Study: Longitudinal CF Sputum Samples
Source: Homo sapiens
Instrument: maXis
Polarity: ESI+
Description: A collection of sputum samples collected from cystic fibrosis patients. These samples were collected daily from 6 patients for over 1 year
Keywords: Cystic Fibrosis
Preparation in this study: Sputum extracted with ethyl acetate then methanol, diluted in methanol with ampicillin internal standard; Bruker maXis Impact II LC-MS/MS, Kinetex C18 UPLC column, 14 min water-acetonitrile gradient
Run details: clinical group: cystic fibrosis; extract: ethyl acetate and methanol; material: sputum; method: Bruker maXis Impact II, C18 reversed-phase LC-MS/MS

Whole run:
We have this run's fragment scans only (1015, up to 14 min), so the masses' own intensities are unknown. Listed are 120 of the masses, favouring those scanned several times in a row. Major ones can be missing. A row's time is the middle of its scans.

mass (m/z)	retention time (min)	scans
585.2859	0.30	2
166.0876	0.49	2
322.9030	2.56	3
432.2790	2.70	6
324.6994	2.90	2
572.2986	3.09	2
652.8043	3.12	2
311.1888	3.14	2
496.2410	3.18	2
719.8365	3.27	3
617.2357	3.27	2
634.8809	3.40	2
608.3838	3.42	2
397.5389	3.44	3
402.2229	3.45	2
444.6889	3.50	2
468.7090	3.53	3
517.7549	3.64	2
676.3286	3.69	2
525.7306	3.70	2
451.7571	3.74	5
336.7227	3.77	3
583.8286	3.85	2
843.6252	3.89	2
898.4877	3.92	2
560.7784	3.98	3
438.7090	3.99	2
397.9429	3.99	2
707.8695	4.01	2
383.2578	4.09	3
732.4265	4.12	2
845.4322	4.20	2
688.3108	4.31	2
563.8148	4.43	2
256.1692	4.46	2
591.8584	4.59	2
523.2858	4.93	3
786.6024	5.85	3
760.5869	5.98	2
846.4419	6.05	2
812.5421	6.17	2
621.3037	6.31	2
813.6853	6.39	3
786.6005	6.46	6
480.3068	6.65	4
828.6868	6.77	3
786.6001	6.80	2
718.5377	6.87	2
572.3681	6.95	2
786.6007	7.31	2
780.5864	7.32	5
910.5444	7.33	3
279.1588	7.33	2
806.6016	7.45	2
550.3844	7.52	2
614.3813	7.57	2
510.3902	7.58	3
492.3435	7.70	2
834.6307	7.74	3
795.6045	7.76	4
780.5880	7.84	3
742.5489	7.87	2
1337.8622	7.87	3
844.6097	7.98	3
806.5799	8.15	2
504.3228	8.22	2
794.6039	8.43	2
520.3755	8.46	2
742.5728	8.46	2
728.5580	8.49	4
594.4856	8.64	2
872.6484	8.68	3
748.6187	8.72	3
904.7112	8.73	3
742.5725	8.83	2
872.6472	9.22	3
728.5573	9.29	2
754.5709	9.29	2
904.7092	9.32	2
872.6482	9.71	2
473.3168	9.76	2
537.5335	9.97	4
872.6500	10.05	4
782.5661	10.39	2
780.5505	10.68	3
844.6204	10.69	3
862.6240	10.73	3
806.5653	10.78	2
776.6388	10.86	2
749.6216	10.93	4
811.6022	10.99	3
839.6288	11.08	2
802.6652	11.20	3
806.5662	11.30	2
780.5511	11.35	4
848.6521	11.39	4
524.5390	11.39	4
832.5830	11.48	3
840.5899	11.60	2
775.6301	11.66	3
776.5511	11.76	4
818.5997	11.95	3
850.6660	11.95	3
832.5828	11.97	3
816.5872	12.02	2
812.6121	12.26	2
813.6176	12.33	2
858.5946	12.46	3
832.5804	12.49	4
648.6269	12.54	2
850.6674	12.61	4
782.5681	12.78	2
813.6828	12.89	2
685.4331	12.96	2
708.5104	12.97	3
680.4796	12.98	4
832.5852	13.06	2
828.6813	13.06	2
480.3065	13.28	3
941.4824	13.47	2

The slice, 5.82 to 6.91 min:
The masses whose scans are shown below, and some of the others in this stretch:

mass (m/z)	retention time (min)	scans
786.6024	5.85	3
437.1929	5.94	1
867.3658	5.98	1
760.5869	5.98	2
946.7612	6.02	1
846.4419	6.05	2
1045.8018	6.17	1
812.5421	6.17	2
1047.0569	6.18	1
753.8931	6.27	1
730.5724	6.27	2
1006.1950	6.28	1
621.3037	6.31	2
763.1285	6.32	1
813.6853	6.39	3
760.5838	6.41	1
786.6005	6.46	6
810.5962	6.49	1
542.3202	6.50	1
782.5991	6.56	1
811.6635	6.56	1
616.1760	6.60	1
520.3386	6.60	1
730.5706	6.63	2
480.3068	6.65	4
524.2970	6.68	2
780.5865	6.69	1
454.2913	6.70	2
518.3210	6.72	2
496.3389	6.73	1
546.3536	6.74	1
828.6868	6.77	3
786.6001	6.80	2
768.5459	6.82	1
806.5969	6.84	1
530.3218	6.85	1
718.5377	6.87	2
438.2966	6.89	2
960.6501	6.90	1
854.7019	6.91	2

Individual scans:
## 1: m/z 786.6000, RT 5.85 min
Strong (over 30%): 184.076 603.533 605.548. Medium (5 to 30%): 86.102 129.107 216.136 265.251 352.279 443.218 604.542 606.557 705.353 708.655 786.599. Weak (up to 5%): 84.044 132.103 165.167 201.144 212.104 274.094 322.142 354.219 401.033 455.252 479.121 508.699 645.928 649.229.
Likely the lipid PC 36:2 (C44H85NO8P, [M]+). A better scan would help confirm this. Confidence 0.82.
Peaks: 786.599 precursor; 605.548 C39H73O4+; 603.533 C39H71O4+; 265.251 C18H33O+; 216.136 C14H18NO+; 212.104 C7H19NO4P+; 84.044 C4H6NO+

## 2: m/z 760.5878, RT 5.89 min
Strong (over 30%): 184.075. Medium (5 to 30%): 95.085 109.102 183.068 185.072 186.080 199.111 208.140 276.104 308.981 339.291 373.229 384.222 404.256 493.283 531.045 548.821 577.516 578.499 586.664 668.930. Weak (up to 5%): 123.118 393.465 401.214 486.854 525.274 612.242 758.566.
Fragments are those of a phosphatidylcholine. Mass fits PC 34:1, C42H82NO8P, as [M+H]+.
Peaks: 577.516 C37H69O4+; 199.111 C14H15O+; 109.102 C8H13+; 95.085 C7H11+

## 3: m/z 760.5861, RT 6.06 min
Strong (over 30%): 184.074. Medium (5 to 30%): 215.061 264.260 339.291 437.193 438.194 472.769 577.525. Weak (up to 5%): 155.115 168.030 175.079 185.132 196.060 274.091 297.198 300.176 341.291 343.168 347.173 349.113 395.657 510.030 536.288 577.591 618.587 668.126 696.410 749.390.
Lipid: PC 34:1 (C42H82NO8P, [M+H]+). Sum composition; the individual chains are not resolved.
Peaks: 300.176 C22H22N+; 196.060 C9H10NO4+; 168.030 C7H6NO4+

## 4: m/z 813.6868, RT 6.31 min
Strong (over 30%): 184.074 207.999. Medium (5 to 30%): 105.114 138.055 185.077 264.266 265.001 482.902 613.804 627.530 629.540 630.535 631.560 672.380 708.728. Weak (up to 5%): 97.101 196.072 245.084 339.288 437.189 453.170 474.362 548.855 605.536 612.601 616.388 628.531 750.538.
Level 3: SM 42:2;O2 | C47H93N2O6P | [M+H]+.
Peaks: 612.601 C42H78NO+; 264.266 C18H34N+; 207.999 C5H7NO6P+; 196.072 C6H15NO4P+; 138.055 C7H8NO2+; 97.101 C7H13+

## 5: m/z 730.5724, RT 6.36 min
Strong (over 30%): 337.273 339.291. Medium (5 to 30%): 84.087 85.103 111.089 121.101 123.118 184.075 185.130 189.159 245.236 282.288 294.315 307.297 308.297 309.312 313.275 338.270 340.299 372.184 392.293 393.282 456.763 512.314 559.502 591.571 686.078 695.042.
The ion is C41H81NO7P+. Confidence 0.98. Class: Glycerophospholipids.
Peaks: 591.571 C39H75O3+; 559.502 C37H67O3+; 340.299 C24H38N+; 339.291 C21H39O3+; 338.270 C20H36NO3+; 337.273 C21H37O3+; 309.312 C21H41O+; 307.297 C21H39O+; 294.315 C20H40N+; 123.118 C9H15+; 121.101 C9H13+

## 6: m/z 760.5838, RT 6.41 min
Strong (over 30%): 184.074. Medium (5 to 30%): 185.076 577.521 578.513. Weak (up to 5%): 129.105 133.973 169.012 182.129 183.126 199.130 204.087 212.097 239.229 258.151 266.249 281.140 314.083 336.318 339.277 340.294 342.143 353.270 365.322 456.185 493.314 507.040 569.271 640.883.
phosphatidylcholine; PC 34:1; C42H82NO8P; [M+H]+.
Peaks: 578.513 C36H68NO4+; 577.521 C37H69O4+

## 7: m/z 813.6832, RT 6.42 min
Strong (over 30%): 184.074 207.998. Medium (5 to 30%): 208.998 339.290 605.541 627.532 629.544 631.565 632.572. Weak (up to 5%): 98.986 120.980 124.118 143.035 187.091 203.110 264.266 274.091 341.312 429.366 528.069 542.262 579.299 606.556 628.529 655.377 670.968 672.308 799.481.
Lipid: SM 42:2;O2 (C47H93N2O6P, [M+H]+). Sum composition; the individual chains are not resolved.
Peaks: 606.556 C35H77NO4P+; 341.312 C20H41N2O2+

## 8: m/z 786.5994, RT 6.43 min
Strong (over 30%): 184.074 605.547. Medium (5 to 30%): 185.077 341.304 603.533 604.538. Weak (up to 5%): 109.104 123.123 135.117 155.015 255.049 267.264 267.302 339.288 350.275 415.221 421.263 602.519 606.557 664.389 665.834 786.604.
Level 3: PC 36:2 | C44H84NO8P | [M+H]+.
Peaks: 786.604 precursor; 605.547 C39H73O4+; 603.533 C39H71O4+; 341.304 C21H41O3+; 339.288 C21H39O3+

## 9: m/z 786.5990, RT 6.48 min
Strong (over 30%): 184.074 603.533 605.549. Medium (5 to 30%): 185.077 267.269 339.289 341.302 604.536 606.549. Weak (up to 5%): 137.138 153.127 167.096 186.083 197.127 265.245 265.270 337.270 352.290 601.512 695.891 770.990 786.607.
Lipid: PC 36:2 (C44H84NO8P, [M+H]+). Sum composition; the individual chains are not resolved.
Peaks: 786.607 precursor; 605.549 C39H73O4+; 603.533 C39H71O4+; 341.302 C21H41O3+; 339.289 C21H39O3+; 267.269 C18H35O+

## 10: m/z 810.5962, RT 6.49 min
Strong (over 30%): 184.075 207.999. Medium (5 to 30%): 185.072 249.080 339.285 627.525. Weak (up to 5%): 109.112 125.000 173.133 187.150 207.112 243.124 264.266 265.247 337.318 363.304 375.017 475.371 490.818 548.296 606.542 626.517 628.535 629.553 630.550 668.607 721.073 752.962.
phosphatidylcholine; PC 38:4; C46H84NO8P; [M+H]+. Only the total of carbons and double bonds is known.
Peaks: 629.553 C41H73O4+; 339.285 C21H39O3+; 207.999 C5H7NO6P+

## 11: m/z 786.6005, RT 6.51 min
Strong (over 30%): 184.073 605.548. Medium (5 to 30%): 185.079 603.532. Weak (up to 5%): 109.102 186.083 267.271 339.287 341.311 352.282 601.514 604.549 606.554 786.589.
[M+H]+ of PC 36:2, C44H84NO8P (rule-based lipid annotation).
Peaks: 605.548 C39H73O4+; 603.532 C39H71O4+; 601.514 C39H69O4+

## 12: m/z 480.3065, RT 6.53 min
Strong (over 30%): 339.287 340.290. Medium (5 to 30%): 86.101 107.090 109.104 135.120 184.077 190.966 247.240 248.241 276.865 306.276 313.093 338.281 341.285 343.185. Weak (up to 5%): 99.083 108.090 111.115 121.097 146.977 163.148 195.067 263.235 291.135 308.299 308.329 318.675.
The ion is C23H47NO7P+. Confidence 0.99. Class: Glycerophospholipids.
Peaks: 343.185 C14H32O7P+; 339.287 C21H39O3+; 338.281 C17H41NO3P+; 306.276 C20H36NO+; 291.135 C13H24O5P+; 247.240 C18H31+; 163.148 C12H19+; 111.115 C8H15+

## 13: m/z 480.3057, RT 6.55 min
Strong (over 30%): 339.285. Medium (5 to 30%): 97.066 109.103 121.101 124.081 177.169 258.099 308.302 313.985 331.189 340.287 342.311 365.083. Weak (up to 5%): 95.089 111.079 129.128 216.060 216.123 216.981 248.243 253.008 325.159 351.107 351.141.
Level 3: LPE 18:1 | C23H46NO7P | [M+H]+. The chain is known only by its carbons and double bonds.
Peaks: 339.285 C21H39O3+; 129.128 C8H17O+; 121.101 C9H13+; 111.079 C7H11O+

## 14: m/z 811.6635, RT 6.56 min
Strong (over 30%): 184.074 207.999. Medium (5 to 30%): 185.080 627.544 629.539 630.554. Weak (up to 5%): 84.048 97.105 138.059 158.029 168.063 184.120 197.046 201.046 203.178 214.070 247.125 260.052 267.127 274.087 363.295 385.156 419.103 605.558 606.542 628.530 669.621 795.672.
Level 3: SM 42:3;O2 | C47H91N2O6P | [M+H]+. Sum composition; the individual chains are not resolved.
Peaks: 627.544 C38H76O4P+; 207.999 C5H7NO6P+; 203.178 C15H23+

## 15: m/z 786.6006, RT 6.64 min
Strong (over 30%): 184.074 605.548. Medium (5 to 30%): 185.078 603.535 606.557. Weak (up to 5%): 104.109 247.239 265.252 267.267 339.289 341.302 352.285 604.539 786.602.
phosphatidylcholine; PC 36:2; C44H84NO8P; [M+H]+. Sum composition; the individual chains are not resolved.
Peaks: 786.602 precursor; 605.548 C39H73O4+; 603.535 C39H71O4+; 267.267 C18H35O+

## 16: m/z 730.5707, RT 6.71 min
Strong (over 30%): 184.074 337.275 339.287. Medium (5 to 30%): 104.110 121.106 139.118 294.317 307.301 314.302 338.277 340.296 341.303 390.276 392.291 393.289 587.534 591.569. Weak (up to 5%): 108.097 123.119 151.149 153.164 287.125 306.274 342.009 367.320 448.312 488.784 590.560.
The ion is C41H81NO7P+. Confidence 1.00. Class: Glycerophospholipids.
Peaks: 591.569 C39H75O3+; 590.560 C35H77NO3P+; 367.320 C23H43O3+; 341.303 C21H41O3+; 339.287 C21H39O3+; 337.275 C21H37O3+; 307.301 C21H39O+; 294.317 C20H40N+

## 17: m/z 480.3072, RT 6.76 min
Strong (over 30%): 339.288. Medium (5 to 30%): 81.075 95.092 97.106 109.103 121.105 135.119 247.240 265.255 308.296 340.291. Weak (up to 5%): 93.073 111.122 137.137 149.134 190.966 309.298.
[M+H]+ of LPE 18:1, C23H46NO7P (rule-based lipid annotation). The chain is known only by its carbons and double bonds.
Peaks: 339.288 C21H39O3+; 308.296 C20H38NO+; 247.240 C18H31+

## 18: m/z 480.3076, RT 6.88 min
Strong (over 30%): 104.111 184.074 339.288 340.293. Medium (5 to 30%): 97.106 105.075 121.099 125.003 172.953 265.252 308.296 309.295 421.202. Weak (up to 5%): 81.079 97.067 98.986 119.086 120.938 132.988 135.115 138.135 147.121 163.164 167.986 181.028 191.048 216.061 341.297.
The ion is C23H47NO7P+. Confidence 1.00. Class: Glycerophospholipids.
Peaks: 339.288 C21H39O3+; 308.296 C20H38NO+; 265.252 C18H33O+; 216.061 C5H15NO6P+; 135.115 C10H15+

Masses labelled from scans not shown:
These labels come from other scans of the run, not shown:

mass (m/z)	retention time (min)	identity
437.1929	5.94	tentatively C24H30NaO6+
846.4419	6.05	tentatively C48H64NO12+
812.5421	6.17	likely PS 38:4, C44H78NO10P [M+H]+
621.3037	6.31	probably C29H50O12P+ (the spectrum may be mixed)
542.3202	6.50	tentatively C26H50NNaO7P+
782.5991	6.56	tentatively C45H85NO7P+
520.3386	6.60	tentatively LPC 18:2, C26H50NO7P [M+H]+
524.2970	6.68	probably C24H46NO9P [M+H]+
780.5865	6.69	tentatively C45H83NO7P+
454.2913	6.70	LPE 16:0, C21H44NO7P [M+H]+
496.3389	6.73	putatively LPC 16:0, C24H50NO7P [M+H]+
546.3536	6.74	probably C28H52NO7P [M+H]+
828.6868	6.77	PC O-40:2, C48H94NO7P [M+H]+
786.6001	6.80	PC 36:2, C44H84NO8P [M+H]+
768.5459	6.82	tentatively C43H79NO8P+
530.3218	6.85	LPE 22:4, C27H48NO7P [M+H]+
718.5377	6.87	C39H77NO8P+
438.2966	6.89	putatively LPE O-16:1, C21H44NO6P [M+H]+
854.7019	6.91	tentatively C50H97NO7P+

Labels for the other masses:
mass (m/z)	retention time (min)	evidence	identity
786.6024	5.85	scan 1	likely PC 36:2, C44H85NO8P [M]+
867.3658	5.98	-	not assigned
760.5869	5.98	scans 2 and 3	PC 34:1, C42H82NO8P [M+H]+
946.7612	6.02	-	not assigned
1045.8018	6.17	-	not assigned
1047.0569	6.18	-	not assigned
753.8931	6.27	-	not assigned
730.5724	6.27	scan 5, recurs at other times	C41H81NO7P+ (perhaps background, or a peak's tail)
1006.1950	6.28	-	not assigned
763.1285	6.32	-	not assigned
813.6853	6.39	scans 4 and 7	SM 42:2;O2, C47H93N2O6P [M+H]+
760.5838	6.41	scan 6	PC 34:1, C42H82NO8P [M+H]+
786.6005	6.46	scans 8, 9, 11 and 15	PC 36:2, C44H84NO8P [M+H]+
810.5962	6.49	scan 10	PC 38:4, C46H84NO8P [M+H]+
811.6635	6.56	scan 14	SM 42:3;O2, C47H91N2O6P [M+H]+
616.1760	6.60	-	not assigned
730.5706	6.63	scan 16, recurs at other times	C41H81NO7P+ (perhaps background, or a peak's tail)
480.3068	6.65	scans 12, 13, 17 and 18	LPE 18:1, C23H46NO7P [M+H]+
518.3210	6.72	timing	probably [M+Na]+ of the molecule that gives 496.3389 (putatively LPC 16:0)
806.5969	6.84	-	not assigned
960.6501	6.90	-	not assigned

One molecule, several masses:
- At 6.73 min, 2 masses probably come from one molecule, putatively LPC 16:0 (C24H50NO7P): 496.3389 [M+H]+ and 518.3210 [M+Na]+.